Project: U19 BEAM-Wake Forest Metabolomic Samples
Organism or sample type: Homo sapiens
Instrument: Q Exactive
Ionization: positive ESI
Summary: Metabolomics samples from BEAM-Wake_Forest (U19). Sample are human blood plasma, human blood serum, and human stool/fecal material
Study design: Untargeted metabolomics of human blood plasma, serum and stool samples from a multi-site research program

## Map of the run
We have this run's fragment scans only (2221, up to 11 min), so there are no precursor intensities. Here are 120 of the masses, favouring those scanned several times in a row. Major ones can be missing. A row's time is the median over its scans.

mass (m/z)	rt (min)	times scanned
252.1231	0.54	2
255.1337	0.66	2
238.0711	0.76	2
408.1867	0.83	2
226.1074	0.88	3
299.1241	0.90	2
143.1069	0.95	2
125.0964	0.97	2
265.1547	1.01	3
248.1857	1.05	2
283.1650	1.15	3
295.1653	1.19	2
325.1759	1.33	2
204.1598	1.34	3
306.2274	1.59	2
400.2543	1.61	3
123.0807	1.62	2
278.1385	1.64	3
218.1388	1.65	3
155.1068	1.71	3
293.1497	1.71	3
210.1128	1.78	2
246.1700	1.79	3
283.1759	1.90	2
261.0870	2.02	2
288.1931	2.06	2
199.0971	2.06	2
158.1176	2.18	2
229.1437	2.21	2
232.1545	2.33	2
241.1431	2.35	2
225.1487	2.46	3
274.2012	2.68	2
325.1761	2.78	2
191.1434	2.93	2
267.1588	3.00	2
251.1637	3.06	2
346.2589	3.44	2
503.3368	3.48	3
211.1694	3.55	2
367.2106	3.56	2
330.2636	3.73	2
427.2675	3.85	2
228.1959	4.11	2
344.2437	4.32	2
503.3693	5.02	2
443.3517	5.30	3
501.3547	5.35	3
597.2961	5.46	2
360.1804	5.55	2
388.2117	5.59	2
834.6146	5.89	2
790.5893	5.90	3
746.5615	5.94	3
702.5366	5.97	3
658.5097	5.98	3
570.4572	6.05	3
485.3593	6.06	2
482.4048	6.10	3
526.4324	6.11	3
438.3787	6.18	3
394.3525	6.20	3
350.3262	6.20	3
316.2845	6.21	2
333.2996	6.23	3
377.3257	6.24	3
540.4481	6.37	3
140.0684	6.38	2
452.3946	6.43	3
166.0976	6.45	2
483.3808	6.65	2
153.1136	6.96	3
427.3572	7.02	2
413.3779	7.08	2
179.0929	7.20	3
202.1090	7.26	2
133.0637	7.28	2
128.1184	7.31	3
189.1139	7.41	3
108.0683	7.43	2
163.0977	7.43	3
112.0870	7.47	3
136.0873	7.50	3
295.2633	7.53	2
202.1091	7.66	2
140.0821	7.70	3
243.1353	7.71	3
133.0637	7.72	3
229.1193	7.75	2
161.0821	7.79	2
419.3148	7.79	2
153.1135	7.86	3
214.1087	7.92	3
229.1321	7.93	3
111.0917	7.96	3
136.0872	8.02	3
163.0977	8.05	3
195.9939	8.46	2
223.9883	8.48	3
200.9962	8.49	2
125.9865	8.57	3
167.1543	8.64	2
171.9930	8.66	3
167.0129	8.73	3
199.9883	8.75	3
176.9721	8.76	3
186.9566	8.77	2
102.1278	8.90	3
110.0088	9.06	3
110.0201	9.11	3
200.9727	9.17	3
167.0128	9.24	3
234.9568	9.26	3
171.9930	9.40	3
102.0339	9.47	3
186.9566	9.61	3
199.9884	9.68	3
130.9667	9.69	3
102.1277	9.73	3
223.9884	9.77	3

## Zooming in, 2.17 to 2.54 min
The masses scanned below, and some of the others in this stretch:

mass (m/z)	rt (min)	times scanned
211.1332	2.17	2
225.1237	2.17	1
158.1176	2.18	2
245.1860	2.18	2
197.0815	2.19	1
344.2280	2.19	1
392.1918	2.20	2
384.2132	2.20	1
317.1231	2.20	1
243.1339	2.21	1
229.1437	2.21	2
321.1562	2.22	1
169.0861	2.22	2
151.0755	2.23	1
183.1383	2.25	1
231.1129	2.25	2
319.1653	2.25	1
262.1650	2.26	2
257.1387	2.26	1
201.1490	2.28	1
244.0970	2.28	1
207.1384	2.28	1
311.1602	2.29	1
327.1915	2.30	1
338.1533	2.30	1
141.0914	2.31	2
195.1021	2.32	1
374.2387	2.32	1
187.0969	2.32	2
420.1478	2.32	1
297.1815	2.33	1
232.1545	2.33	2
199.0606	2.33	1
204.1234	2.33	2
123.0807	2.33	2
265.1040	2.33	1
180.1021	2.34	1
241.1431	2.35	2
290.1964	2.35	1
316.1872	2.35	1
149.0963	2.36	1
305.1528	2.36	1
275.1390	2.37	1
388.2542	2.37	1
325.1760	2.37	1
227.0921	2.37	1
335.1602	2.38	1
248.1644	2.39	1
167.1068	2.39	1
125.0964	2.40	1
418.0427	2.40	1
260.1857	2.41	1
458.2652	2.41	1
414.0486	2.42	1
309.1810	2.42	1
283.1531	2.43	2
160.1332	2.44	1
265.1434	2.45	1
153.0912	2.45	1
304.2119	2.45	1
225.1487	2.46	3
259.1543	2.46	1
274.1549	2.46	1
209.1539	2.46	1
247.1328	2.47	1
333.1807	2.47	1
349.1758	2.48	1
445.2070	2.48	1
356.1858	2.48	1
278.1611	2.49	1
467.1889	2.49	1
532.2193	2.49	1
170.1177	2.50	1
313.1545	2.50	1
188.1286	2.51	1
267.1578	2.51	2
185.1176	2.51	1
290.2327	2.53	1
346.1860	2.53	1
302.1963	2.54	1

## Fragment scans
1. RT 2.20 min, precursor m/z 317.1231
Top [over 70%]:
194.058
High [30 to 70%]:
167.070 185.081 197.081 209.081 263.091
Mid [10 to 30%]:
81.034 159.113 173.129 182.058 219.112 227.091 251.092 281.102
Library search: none. No confident formula. Mass differences fit 2 H2O to 281.102, 3 H2O to 263.091, C5H8O4 to 185.081. Low-mass fragments fit 159.113 C7H15N2O2+, 81.034 C5H5O+.

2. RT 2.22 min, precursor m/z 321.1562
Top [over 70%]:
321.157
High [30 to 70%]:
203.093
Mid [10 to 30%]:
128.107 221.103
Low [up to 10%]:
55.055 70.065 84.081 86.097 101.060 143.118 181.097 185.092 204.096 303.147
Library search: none. Tentative formulas, best first: C15H21N4O4+ 0.88. Top candidate: [M+H]+ of C15H20N4O4. If C15H21N4O4+: peaks explained: 221.103 C10H13N4O2+, 203.093 C10H11N4O+, 185.092 C8H13N2O3+, 181.097 C9H13N2O2+, 143.118 C7H15N2O+, 128.107 C7H14NO+, 101.060 C5H9O2+, 86.097 C5H12N+, 84.081 C5H10N+, 70.065 C4H8N+, 55.055 C4H7+. Mass differences fit H2O to 303.147.

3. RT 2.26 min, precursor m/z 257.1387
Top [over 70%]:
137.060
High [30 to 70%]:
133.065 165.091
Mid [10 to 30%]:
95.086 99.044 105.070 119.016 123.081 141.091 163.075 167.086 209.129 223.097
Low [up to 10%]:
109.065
Composition C13H21O5+; not identified further.
Peaks: m/z 95.086 C7H11+ | m/z 99.044 C5H7O2+ | m/z 105.070 C8H9+ | m/z 109.065 C7H9O+ | m/z 123.081 C8H11O+ | m/z 133.065 C9H9O+ | m/z 137.060 C8H9O2+ | m/z 141.091 C8H13O2+ | m/z 163.075 C10H11O2+ | m/z 165.091 C10H13O2+ (loss of C3H8O3) | m/z 167.086 C13H11+ | m/z 223.097 C12H15O4+

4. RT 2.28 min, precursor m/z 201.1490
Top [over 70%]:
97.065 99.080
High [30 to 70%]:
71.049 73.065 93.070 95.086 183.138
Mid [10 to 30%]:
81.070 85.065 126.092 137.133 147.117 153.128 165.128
Composition C11H21O3+; not identified further.
Peaks: m/z 71.049 C4H7O+ | m/z 73.065 C4H9O+ | m/z 81.070 C6H9+ | m/z 85.065 C5H9O+ | m/z 93.070 C7H9+ | m/z 95.086 C7H11+ | m/z 97.065 C6H9O+ | m/z 99.080 C6H11O+ | m/z 137.133 C10H17+ (loss of CH2O2 + H2O) | m/z 147.117 C11H15+ (loss of 3 H2O) | m/z 153.128 C10H17O+ (loss of CH4O2) | m/z 165.128 C11H17O+ (loss of 2 H2O) | m/z 183.138 C11H19O2+ (loss of H2O)

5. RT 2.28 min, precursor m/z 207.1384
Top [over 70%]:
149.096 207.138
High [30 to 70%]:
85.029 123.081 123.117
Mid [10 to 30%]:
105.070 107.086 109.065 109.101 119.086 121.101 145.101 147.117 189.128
Composition C13H19O2+; not identified further.
Peaks: m/z 85.029 C4H5O2+ | m/z 105.070 C8H9+ | m/z 107.086 C8H11+ | m/z 109.065 C7H9O+ (loss of C6H10O) | m/z 109.101 C8H13+ (loss of C5H6O2) | m/z 119.086 C9H11+ (loss of C4H8O2) | m/z 121.101 C9H13+ (loss of C4H6O2) | m/z 123.081 C8H11O+ (loss of C5H8O) | m/z 123.117 C9H15+ (loss of C4H4O2) | m/z 145.101 C11H13+ (loss of C2H6O2) | m/z 147.117 C11H15+ (loss of C2H4O2) | m/z 149.096 C10H13O+ (loss of C3H6O) | m/z 189.128 C13H17O+ (loss of H2O) | m/z 207.138 precursor

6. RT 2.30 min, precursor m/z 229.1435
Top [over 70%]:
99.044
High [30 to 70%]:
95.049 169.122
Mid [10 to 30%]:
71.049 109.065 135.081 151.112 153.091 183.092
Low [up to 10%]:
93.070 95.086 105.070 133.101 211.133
C12H21O4+; most likely C12H20O4 as [M+H]+. No structure assigned.
Peaks: m/z 71.049 C4H7O+ | m/z 93.070 C7H9+ | m/z 95.049 C6H7O+ | m/z 95.086 C7H11+ | m/z 99.044 C5H7O2+ | m/z 105.070 C8H9+ | m/z 109.065 C7H9O+ | m/z 133.101 C10H13+ | m/z 135.081 C9H11O+ | m/z 151.112 C10H15O+ (loss of C2H6O3) | m/z 153.091 C9H13O2+ (loss of C3H8O2) | m/z 169.122 C10H17O2+ (loss of C2H4O2) | m/z 211.133 C12H19O3+ (loss of H2O)

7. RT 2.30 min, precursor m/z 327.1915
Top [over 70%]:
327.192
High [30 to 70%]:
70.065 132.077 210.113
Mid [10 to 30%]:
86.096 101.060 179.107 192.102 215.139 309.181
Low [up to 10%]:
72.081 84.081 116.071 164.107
C16H27N2O5+; most likely C16H26N2O5 as [M+H]+. No structure assigned. Likely class: Carboxylic acids and derivatives.
Peaks: m/z 70.065 C4H8N+ | m/z 72.081 C4H10N+ | m/z 84.081 C5H10N+ | m/z 86.096 C5H12N+ | m/z 101.060 C5H9O2+ | m/z 116.071 C5H10NO2+ | m/z 164.107 C10H14NO+ | m/z 179.107 C11H15O2+ | m/z 192.102 C11H14NO2+ | m/z 210.113 C11H16NO3+ | m/z 215.139 C10H19N2O3+ | m/z 309.181 C16H25N2O4+ (loss of H2O) | m/z 327.192 precursor

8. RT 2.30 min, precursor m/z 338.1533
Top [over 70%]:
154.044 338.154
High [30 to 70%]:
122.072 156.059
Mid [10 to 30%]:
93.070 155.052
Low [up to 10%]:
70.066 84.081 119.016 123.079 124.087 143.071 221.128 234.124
C16H24N3O3S+; most likely C16H23N3O3S as [M+H]+. No structure assigned.
Peaks: m/z 70.066 C4H8N+ | m/z 84.081 C5H10N+ | m/z 93.070 C7H9+ | m/z 119.016 C4H7O2S+ | m/z 122.072 C6H8N3+ | m/z 124.087 C6H10N3+ | m/z 143.071 C7H11O3+ | m/z 154.044 C6H8N3S+ | m/z 155.052 C8H11OS+ | m/z 156.059 C6H10N3S+ | m/z 221.128 C12H17N2O2+ | m/z 234.124 C12H16N3O2+ | m/z 338.154 precursor
Possible structures for C16H23N3O3S [M+H]+ (probability): CC(C)(C)OC(=O)N1CCn2ncc(SC3CCC(=O)C3)c2C1 0.10 | O=C(NCc1nnc(C2CC2)s1)C1CCC2(CC1)COCCO2 0.08 | not listed 0.82

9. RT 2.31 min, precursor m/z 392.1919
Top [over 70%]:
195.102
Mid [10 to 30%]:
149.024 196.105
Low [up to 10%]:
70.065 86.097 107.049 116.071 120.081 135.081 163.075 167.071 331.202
C17H30NO9+; most likely C17H26O9 as [M+NH4]+. No structure assigned.
Peaks: m/z 107.049 C7H7O+ | m/z 135.081 C9H11O+ | m/z 149.024 C8H5O3+ | m/z 163.075 C10H11O2+ | m/z 167.071 C9H11O3+ | m/z 195.102 C11H15O3+
Possible structures for C17H26O9 [M+NH4]+ (probability): CCC(O)c1cc(OC)c(OC2OC(CO)C(O)C(O)C2O)c(OC)c1 0.26 | not listed 0.74

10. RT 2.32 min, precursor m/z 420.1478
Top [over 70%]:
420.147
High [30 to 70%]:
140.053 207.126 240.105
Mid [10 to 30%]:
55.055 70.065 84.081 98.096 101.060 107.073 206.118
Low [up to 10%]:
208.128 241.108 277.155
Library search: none. Tentative formulas, best first: C21H26NO6S+ 0.85. If C21H26NO6S+: assigned ions: 240.105 C12H18NO2S+, 206.118 C12H16NO2+, 140.053 C7H10NS+, 101.060 C5H9O2+, 98.096 C6H12N+, 84.081 C5H10N+, 70.065 C4H8N+, 55.055 C4H7+.

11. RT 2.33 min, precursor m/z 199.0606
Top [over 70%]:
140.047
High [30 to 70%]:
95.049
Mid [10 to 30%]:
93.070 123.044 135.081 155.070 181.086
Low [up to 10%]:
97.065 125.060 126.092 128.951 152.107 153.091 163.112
C9H11O5+; most likely C9H10O5 as [M+H]+. No structure assigned. Likely class: Benzene and substituted derivatives.
Peaks: m/z 93.070 C7H9+ | m/z 95.049 C6H7O+ | m/z 97.065 C6H9O+ | m/z 123.044 C7H7O2+ (loss of C2H4O3) | m/z 125.060 C7H9O2+ (loss of C2H2O3) | m/z 140.047 C7H8O3+• | m/z 155.070 C8H11O3+ (loss of CO2)

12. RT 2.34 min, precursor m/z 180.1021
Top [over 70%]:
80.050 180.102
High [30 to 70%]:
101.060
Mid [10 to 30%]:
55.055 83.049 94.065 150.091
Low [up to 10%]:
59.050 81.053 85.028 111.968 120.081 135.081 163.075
Composition C10H14NO2+; not identified further.
Peaks: m/z 55.055 C4H7+ | m/z 59.050 C3H7O+ | m/z 80.050 C5H6N+ | m/z 83.049 C5H7O+ (loss of C5H7NO) | m/z 85.028 C4H5O2+ (loss of C6H9N) | m/z 94.065 C6H8N+ (loss of C4H6O2) | m/z 101.060 C5H9O2+ (loss of C5H5N) | m/z 120.081 C8H10N+ (loss of C2H4O2) | m/z 135.081 C9H11O+ (loss of CH3NO) | m/z 150.091 C9H12NO+ (loss of CH2O) | m/z 163.075 C10H11O2+ (loss of NH3) | m/z 180.102 precursor

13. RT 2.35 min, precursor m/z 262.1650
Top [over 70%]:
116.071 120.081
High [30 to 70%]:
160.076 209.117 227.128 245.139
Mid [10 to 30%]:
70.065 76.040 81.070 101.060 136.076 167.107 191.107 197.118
Composition C12H24NO5+; not identified further.
Peaks: m/z 81.070 C6H9+ | m/z 101.060 C5H9O2+ | m/z 160.076 C10H10NO+ | m/z 167.107 C10H15O2+ | m/z 191.107 C12H15O2+ | m/z 197.118 C11H17O3+ | m/z 209.117 C12H17O3+ (loss of 2 H2O + NH3) | m/z 227.128 C12H19O4+ (loss of H2O + NH3) | m/z 245.139 C12H21O5+ (loss of NH3)

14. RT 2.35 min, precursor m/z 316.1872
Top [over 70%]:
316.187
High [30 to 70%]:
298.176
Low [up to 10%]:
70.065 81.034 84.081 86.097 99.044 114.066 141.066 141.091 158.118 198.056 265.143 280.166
Best ion formula, uncertain: C14H26N3O5+.
Peaks: m/z 70.065 C4H8N+ | m/z 81.034 C5H5O+ | m/z 84.081 C5H10N+ | m/z 86.097 C5H12N+ | m/z 99.044 C5H7O2+ | m/z 114.066 C4H8N3O+ | m/z 141.066 C6H9N2O2+ | m/z 141.091 C8H13O2+ | m/z 158.118 C8H16NO2+ | m/z 265.143 C13H19N3O3+• | m/z 280.166 C14H22N3O3+ (loss of 2 H2O) | m/z 298.176 C14H24N3O4+ (loss of H2O) | m/z 316.187 precursor

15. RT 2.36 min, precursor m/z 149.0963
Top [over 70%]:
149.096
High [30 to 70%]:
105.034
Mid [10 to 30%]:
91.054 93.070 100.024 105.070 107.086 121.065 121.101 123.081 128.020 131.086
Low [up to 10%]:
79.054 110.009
Composition C10H13O+; not identified further.
Peaks: m/z 79.054 C6H7+ (loss of C4H6O) | m/z 91.054 C7H7+ (loss of C3H6O) | m/z 93.070 C7H9+ (loss of C3H4O) | m/z 105.034 C7H5O+ (loss of C3H8) | m/z 105.070 C8H9+ (loss of C2H4O) | m/z 107.086 C8H11+ (loss of C2H2O) | m/z 121.065 C8H9O+ (loss of C2H4) | m/z 121.101 C9H13+ (loss of CO) | m/z 123.081 C8H11O+ (loss of C2H2) | m/z 131.086 C10H11+ (loss of H2O) | m/z 149.096 precursor

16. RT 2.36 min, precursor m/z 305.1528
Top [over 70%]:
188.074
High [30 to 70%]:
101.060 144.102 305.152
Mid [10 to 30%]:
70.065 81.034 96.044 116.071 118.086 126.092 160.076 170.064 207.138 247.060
C13H25N2O4S+; most likely C13H24N2O4S as [M+H]+. No structure assigned.
Peaks: m/z 70.065 C4H8N+ | m/z 81.034 C5H5O+ | m/z 96.044 C5H6NO+ | m/z 101.060 C5H9O2+ | m/z 116.071 C5H10NO2+ | m/z 118.086 C5H12NO2+ | m/z 126.092 C7H12NO+ | m/z 144.102 C7H14NO2+ | m/z 160.076 C10H10NO+ | m/z 170.064 C8H12NOS+ | m/z 188.074 C8H14NO2S+ | m/z 207.138 C13H19O2+ | m/z 305.152 precursor

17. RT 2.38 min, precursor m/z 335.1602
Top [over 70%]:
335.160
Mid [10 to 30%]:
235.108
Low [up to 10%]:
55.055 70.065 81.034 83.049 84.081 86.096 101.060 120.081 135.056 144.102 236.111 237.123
Formula only (level 4): C17H22N2O5, [M+H]+.
Peaks: m/z 55.055 C4H7+ | m/z 70.065 C4H8N+ | m/z 81.034 C5H5O+ | m/z 83.049 C5H7O+ | m/z 84.081 C5H10N+ | m/z 86.096 C5H12N+ | m/z 101.060 C5H9O2+ | m/z 120.081 C8H10N+ | m/z 135.056 C7H7N2O+ | m/z 144.102 C7H14NO2+ | m/z 235.108 C12H15N2O3+ | m/z 237.123 C12H17N2O3+ (loss of C5H6O2) | m/z 335.160 precursor

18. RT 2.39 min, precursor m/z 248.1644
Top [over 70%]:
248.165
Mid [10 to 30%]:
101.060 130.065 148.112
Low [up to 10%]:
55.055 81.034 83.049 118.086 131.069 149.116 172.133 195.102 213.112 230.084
Composition C15H22NO2+; not identified further.
Peaks: m/z 55.055 C4H7+ | m/z 81.034 C5H5O+ | m/z 83.049 C5H7O+ | m/z 101.060 C5H9O2+ | m/z 118.086 C5H12NO2+ | m/z 130.065 C9H8N+ | m/z 148.112 C10H14N+ | m/z 172.133 C9H18NO2+ (loss of C6H4) | m/z 248.165 precursor

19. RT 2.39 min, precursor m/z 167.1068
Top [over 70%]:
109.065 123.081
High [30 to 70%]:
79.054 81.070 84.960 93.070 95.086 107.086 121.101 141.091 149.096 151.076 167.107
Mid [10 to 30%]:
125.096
Formula only (level 4): ion C10H15O2+; adduct uncertain.
Peaks: m/z 79.054 C6H7+ (loss of C4H8O2) | m/z 81.070 C6H9+ (loss of C4H6O2) | m/z 93.070 C7H9+ (loss of C3H6O2) | m/z 95.086 C7H11+ (loss of C3H4O2) | m/z 107.086 C8H11+ (loss of C2H4O2) | m/z 109.065 C7H9O+ (loss of C3H6O) | m/z 121.101 C9H13+ (loss of CH2O2) | m/z 123.081 C8H11O+ (loss of C2H4O) | m/z 125.096 C8H13O+ (loss of C2H2O) | m/z 141.091 C8H13O2+ (loss of C2H2) | m/z 149.096 C10H13O+ (loss of H2O) | m/z 151.076 C9H11O2+ (loss of CH4) | m/z 167.107 precursor

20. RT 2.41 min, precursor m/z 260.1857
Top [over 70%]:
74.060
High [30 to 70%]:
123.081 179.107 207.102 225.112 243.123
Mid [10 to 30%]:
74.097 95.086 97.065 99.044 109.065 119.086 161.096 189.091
Composition C13H26NO4+; not identified further.
Peaks: m/z 95.086 C7H11+ | m/z 97.065 C6H9O+ | m/z 99.044 C5H7O2+ | m/z 109.065 C7H9O+ | m/z 119.086 C9H11+ | m/z 123.081 C8H11O+ | m/z 161.096 C11H13O+ | m/z 179.107 C11H15O2+

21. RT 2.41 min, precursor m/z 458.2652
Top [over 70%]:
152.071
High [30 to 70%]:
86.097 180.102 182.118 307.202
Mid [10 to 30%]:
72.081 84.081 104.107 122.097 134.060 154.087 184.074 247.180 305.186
Best ion formula, uncertain: C25H36N3O5+.
Peaks: m/z 72.081 C4H10N+ | m/z 84.081 C5H10N+ | m/z 86.097 C5H12N+ | m/z 104.107 C5H14NO+ | m/z 122.097 C8H12N+ | m/z 134.060 C8H8NO+ | m/z 152.071 C8H10NO2+ | m/z 154.087 C8H12NO2+ | m/z 180.102 C10H14NO2+ | m/z 182.118 C10H16NO2+ | m/z 247.180 C15H23N2O+ | m/z 305.186 C17H25N2O3+ | m/z 307.202 C17H27N2O3+

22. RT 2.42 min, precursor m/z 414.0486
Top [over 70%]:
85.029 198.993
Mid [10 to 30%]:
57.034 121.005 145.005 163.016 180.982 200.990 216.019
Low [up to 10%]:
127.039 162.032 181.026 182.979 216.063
[M+NH4]+ of C12H19Cl3O8. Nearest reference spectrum Sucralose, OCC1OC(OC2(CCl)OC(CCl)C(O)C2O)C(O)C(O)C1Cl; the fit is partial, so an isomer is as likely. Compound class: Organic oxygen compounds / Organooxygen compounds.
Peaks: m/z 85.029 C4H5O2+ | m/z 121.005 C4H6ClO2+ | m/z 127.039 C6H7O3+ | m/z 145.005 C6H6ClO2+ | m/z 162.032 C6H9ClNO2+ | m/z 163.016 C6H8ClO3+ | m/z 180.982 C6H7Cl2O2+ | m/z 198.993 C6H9Cl2O3+

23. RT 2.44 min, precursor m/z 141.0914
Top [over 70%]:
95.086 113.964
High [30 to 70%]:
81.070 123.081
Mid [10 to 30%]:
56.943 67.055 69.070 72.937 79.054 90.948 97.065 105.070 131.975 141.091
Composition C8H13O2+; not identified further.
Peaks: m/z 67.055 C5H7+ (loss of C3H6O2) | m/z 69.070 C5H9+ (loss of C3H4O2) | m/z 79.054 C6H7+ (loss of C2H6O2) | m/z 81.070 C6H9+ (loss of C2H4O2) | m/z 95.086 C7H11+ (loss of CH2O2) | m/z 97.065 C6H9O+ (loss of C2H4O) | m/z 105.070 C8H9+ (loss of 2 H2O) | m/z 123.081 C8H11O+ (loss of H2O) | m/z 141.091 precursor

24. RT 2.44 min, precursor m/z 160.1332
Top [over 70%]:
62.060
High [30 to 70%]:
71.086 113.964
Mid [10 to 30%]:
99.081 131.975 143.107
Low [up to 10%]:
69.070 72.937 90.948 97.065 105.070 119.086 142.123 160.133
Composition C8H18NO2+; not identified further. Likely class: Organonitrogen compounds.
Peaks: m/z 62.060 C2H8NO+ (loss of C6H10O) | m/z 69.070 C5H9+ (loss of C3H9NO2) | m/z 71.086 C5H11+ (loss of C3H7NO2) | m/z 97.065 C6H9O+ | m/z 99.081 C6H11O+ (loss of C2H7NO) | m/z 142.123 C8H16NO+ (loss of H2O) | m/z 143.107 C8H15O2+ (loss of NH3) | m/z 160.133 precursor

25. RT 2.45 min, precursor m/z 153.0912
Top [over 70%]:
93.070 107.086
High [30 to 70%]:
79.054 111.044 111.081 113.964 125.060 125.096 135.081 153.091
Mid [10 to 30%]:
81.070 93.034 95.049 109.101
Composition C9H13O2+; not identified further.
Peaks: m/z 79.054 C6H7+ (loss of C3H6O2) | m/z 81.070 C6H9+ (loss of C3H4O2) | m/z 93.034 C6H5O+ (loss of C3H8O) | m/z 93.070 C7H9+ (loss of C2H4O2) | m/z 95.049 C6H7O+ (loss of C3H6O) | m/z 107.086 C8H11+ (loss of CH2O2) | m/z 109.101 C8H13+ (loss of CO2) | m/z 111.044 C6H7O2+ (loss of C3H6) | m/z 111.081 C7H11O+ (loss of C2H2O) | m/z 125.060 C7H9O2+ (loss of C2H4) | m/z 125.096 C8H13O+ (loss of CO) | m/z 135.081 C9H11O+ (loss of H2O) | m/z 153.091 precursor

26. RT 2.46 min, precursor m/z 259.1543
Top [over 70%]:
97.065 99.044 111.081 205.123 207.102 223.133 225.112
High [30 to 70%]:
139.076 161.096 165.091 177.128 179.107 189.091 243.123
Composition C13H23O5+; not identified further.
Peaks: m/z 97.065 C6H9O+ | m/z 99.044 C5H7O2+ | m/z 111.081 C7H11O+ | m/z 139.076 C8H11O2+ | m/z 161.096 C11H13O+ | m/z 165.091 C10H13O2+ | m/z 177.128 C12H17O+ | m/z 179.107 C11H15O2+ | m/z 189.091 C12H13O2+ | m/z 205.123 C13H17O2+ (loss of 3 H2O) | m/z 207.102 C12H15O3+ | m/z 223.133 C13H19O3+ (loss of 2 H2O) | m/z 225.112 C12H17O4+ | m/z 243.123 C12H19O5+ (loss of CH4)

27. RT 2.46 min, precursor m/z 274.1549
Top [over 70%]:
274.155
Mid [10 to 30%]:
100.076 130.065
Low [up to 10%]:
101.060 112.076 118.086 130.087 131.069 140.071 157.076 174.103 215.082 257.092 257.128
Composition C15H20N3O2+; not identified further.
Peaks: m/z 100.076 C5H10NO+ | m/z 101.060 C5H9O2+ | m/z 112.076 C6H10NO+ | m/z 118.086 C5H12NO2+ | m/z 130.065 C9H8N+ | m/z 130.087 C6H12NO2+ | m/z 140.071 C7H10NO2+ | m/z 157.076 C10H9N2+ | m/z 174.103 C10H12N3+ | m/z 215.082 C12H11N2O2+ (loss of C3H9N) | m/z 257.128 C15H17N2O2+ (loss of NH3) | m/z 274.155 precursor

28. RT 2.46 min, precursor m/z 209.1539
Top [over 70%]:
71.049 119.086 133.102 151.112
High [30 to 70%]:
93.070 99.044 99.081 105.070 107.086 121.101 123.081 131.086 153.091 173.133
Composition C13H21O2+; not identified further.
Peaks: m/z 71.049 C4H7O+ | m/z 93.070 C7H9+ | m/z 99.044 C5H7O2+ | m/z 99.081 C6H11O+ | m/z 105.070 C8H9+ | m/z 107.086 C8H11+ | m/z 119.086 C9H11+ (loss of C4H10O2) | m/z 121.101 C9H13+ (loss of C4H8O2) | m/z 123.081 C8H11O+ (loss of C5H10O) | m/z 131.086 C10H11+ | m/z 133.102 C10H13+ (loss of C3H8O2) | m/z 151.112 C10H15O+ (loss of C3H6O) | m/z 153.091 C9H13O2+ (loss of C4H8) | m/z 173.133 C13H17+ (loss of 2 H2O)

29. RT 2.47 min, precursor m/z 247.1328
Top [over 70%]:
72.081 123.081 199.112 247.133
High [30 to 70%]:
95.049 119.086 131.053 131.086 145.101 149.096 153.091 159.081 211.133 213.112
Composition C15H19O3+; not identified further.
Peaks: m/z 95.049 C6H7O+ | m/z 119.086 C9H11+ | m/z 123.081 C8H11O+ | m/z 131.086 C10H11+ | m/z 145.101 C11H13+ | m/z 149.096 C10H13O+ (loss of C5H6O2) | m/z 153.091 C9H13O2+ (loss of C6H6O) | m/z 159.081 C11H11O+ (loss of C4H8O2) | m/z 199.112 C14H15O+ (loss of CH4O2) | m/z 247.133 precursor

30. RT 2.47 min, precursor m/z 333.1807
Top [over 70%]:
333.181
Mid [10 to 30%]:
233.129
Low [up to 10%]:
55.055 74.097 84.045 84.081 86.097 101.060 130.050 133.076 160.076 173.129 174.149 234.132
Best ion formula, uncertain: C18H25N2O4+.
Peaks: m/z 55.055 C4H7+ | m/z 74.097 C4H12N+ | m/z 84.045 C4H6NO+ | m/z 84.081 C5H10N+ | m/z 86.097 C5H12N+ | m/z 101.060 C5H9O2+ | m/z 130.050 C5H8NO3+ | m/z 133.076 C8H9N2+ | m/z 160.076 C10H10NO+ | m/z 173.129 C8H17N2O2+ | m/z 174.149 C9H20NO2+ | m/z 233.129 C13H17N2O2+ | m/z 333.181 precursor

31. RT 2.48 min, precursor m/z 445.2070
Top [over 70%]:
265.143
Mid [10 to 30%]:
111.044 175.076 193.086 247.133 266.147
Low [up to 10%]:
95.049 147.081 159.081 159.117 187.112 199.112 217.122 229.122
Level 2: C21H32O10 | [M+H]+ | CC(C=CC1(O)C2(C)COC1(C)CC(OC1OC(CO)C(O)C(O)C1O)C2)=CC(=O)O Isomers are not excluded.
Peaks: m/z 95.049 C6H7O+ | m/z 111.044 C6H7O2+ | m/z 147.081 C10H11O+ | m/z 159.081 C11H11O+ | m/z 159.117 C12H15+ | m/z 175.076 C11H11O2+ | m/z 187.112 C13H15O+ | m/z 193.086 C11H13O3+ | m/z 199.112 C14H15O+ | m/z 217.122 C14H17O2+ | m/z 229.122 C15H17O2+ | m/z 247.133 C15H19O3+ | m/z 265.143 C15H21O4+

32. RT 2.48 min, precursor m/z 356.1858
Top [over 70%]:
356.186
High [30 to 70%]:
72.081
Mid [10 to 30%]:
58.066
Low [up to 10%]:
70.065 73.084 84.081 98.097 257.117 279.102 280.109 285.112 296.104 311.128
Composition C21H26NO4+; not identified further.
Peaks: m/z 58.066 C3H8N+ | m/z 70.065 C4H8N+ | m/z 72.081 C4H10N+ | m/z 84.081 C5H10N+ | m/z 98.097 C6H12N+ | m/z 257.117 C16H17O3+ (loss of C5H9NO) | m/z 279.102 C18H15O3+ | m/z 280.109 C18H16O3+• | m/z 285.112 C17H17O4+ (loss of C4H9N) | m/z 311.128 C19H19O4+ (loss of C2H7N) | m/z 356.186 precursor

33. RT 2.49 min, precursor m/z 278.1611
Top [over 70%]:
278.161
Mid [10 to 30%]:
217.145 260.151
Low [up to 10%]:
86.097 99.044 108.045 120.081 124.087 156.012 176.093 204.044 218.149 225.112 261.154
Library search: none. Tentative formulas, best first: C13H20N5O2+ 0.89. Top candidate: [M+H]+ of C13H19N5O2. If C13H20N5O2+: fragment formulas: 260.151 C13H18N5O+, 217.145 C12H17N4+, 176.093 C8H10N5+, 124.087 C6H10N3+, 120.081 C8H10N+, 108.045 C6H6NO+, 99.044 C5H7O2+, 86.097 C5H12N+. Mass differences fit H2O to 260.151.

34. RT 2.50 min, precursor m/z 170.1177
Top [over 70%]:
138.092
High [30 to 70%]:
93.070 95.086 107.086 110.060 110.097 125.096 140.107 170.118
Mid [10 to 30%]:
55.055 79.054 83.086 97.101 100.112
Composition C9H16NO2+; not identified further.
Peaks: m/z 55.055 C4H7+ | m/z 79.054 C6H7+ (loss of C3H9NO2) | m/z 83.086 C6H11+ (loss of C3H5NO2) | m/z 93.070 C7H9+ (loss of C2H7NO2) | m/z 95.086 C7H11+ (loss of C2H5NO2) | m/z 97.101 C7H13+ (loss of C2H3NO2) | m/z 100.112 C6H14N+ (loss of C3H2O2) | m/z 107.086 C8H11+ (loss of CH5NO2) | m/z 110.060 C6H8NO+ (loss of C3H8O) | m/z 110.097 C7H12N+ (loss of C2H4O2) | m/z 125.096 C8H13O+ (loss of CH3NO) | m/z 138.092 C8H12NO+ (loss of CH4O) | m/z 140.107 C8H14NO+ (loss of CH2O) | m/z 170.118 precursor

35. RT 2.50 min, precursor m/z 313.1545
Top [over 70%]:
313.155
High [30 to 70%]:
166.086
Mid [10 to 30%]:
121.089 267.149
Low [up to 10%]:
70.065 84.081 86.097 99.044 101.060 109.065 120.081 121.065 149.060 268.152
C18H21N2O3+; most likely C18H20N2O3 as [M+H]+. No structure assigned.
Peaks: m/z 70.065 C4H8N+ | m/z 84.081 C5H10N+ | m/z 86.097 C5H12N+ | m/z 99.044 C5H7O2+ | m/z 101.060 C5H9O2+ | m/z 109.065 C7H9O+ | m/z 120.081 C8H10N+ | m/z 121.065 C8H9O+ | m/z 121.089 C8H11N+• | m/z 149.060 C9H9O2+ | m/z 166.086 C9H12NO2+ | m/z 267.149 C17H19N2O+ (loss of CH2O2) | m/z 313.155 precursor
Possible structures for C18H20N2O3 [M+H]+ (probability): Phe-Phe, NC(Cc1ccccc1)C(=O)NC(Cc1ccccc1)C(=O)O 0.27 | not listed 0.73

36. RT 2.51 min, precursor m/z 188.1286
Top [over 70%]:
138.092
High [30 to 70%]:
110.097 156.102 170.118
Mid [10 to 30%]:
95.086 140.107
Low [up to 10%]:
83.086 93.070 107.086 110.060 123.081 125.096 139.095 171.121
C9H18NO3+; most likely C9H17NO3 as [M+H]+. No structure assigned.
Peaks: m/z 83.086 C6H11+ | m/z 93.070 C7H9+ | m/z 95.086 C7H11+ (loss of C2H7NO3) | m/z 107.086 C8H11+ | m/z 110.060 C6H8NO+ | m/z 110.097 C7H12N+ (loss of C2H6O3) | m/z 123.081 C8H11O+ | m/z 125.096 C8H13O+ (loss of CH5NO2) | m/z 138.092 C8H12NO+ | m/z 140.107 C8H14NO+ (loss of CH4O2) | m/z 156.102 C8H14NO2+ (loss of CH4O) | m/z 170.118 C9H16NO2+ (loss of H2O)

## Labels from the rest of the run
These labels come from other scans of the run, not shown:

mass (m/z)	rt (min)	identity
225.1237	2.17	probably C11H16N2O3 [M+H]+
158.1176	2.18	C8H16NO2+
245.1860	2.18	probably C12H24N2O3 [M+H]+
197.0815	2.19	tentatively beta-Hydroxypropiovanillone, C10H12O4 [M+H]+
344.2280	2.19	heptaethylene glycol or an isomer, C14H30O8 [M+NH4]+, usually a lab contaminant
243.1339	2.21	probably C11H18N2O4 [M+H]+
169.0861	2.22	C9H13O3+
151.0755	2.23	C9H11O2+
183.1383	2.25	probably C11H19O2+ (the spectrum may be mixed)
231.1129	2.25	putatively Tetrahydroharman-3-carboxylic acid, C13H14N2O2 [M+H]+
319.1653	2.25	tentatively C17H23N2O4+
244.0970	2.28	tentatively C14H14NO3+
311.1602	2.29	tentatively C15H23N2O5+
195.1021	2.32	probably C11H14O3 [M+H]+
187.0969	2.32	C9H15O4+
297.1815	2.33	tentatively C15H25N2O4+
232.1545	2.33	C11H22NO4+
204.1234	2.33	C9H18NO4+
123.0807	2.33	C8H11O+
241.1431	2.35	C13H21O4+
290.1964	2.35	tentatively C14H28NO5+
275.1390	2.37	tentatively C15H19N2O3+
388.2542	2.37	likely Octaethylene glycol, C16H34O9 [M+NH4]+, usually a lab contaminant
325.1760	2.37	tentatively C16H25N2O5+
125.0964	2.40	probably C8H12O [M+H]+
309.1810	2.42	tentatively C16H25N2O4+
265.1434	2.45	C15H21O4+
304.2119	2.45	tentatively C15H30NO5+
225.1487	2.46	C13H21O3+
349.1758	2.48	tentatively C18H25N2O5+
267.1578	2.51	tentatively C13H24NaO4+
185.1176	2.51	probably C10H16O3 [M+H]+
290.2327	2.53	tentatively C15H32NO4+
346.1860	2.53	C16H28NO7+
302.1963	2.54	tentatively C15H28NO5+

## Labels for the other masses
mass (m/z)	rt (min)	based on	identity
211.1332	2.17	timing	probably [M+H-H2O]+ of the molecule that gives 229.1437 (C12H20O4)
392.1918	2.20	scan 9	probably C17H26O9 [M+NH4]+
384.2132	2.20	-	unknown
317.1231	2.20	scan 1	unknown
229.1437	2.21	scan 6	probably C12H20O4 [M+H]+
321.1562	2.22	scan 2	unknown
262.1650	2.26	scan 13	C12H24NO5+
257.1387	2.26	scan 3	C13H21O5+
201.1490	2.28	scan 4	C11H21O3+
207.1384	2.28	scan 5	C13H19O2+
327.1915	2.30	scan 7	probably C16H26N2O5 [M+H]+
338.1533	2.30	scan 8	probably C16H23N3O3S [M+H]+
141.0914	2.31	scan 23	C8H13O2+
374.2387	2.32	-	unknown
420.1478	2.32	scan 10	unknown
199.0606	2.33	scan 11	probably C9H10O5 [M+H]+
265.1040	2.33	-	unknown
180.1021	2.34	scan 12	C10H14NO2+
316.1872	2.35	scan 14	tentatively C14H26N3O5+
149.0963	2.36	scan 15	C10H13O+
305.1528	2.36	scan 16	probably C13H24N2O4S [M+H]+
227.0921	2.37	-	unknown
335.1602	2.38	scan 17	probably C17H22N2O5 [M+H]+
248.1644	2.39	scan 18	C15H22NO2+
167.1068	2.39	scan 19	C10H15O2+
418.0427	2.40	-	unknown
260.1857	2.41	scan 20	C13H26NO4+
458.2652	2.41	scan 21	tentatively C25H36N3O5+
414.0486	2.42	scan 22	tentatively Sucralose or an isomer, C12H19Cl3O8 [M+NH4]+
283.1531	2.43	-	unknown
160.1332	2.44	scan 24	C8H18NO2+
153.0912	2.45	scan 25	C9H13O2+
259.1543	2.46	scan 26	C13H23O5+
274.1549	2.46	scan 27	C15H20N3O2+
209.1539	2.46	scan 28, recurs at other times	C13H21O2+ (perhaps background, or a peak's tail)
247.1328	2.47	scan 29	C15H19O3+
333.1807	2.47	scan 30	tentatively C18H25N2O4+
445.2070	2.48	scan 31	putatively CC(C=CC1(O)C2(C)COC1(C)CC(OC1OC(CO)C(O)C(O)C1O)C2)=CC(=O)O or an isomer, C21H32O10 [M+H]+
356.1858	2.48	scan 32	C21H26NO4+
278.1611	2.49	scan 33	unknown
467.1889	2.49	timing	probably [M+Na]+ of the molecule that gives 445.2070 (C21H32O10)
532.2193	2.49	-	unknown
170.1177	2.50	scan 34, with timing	probably [M+H-H2O]+ of the molecule that gives 188.1286 (C9H17NO3)
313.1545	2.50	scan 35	probably C18H20N2O3 [M+H]+
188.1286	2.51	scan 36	probably C9H17NO3 [M+H]+

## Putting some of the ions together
- At 2.21 min, 2 masses probably come from one molecule, C12H20O4: 229.1437 [M+H]+ and 211.1332 [M+H-H2O]+.
- At 2.48 min, 2 masses probably come from one molecule, putatively CC(C=CC1(O)C2(C)COC1(C)CC(OC1OC(CO)C(O)C(O)C1O)C2)=CC(=O)O or an isomer (C21H32O10): 445.2070 [M+H]+ and 467.1889 [M+Na]+.
- At 2.51 min, 2 masses probably come from one molecule, C9H17NO3: 188.1286 [M+H]+ and 170.1177 [M+H-H2O]+.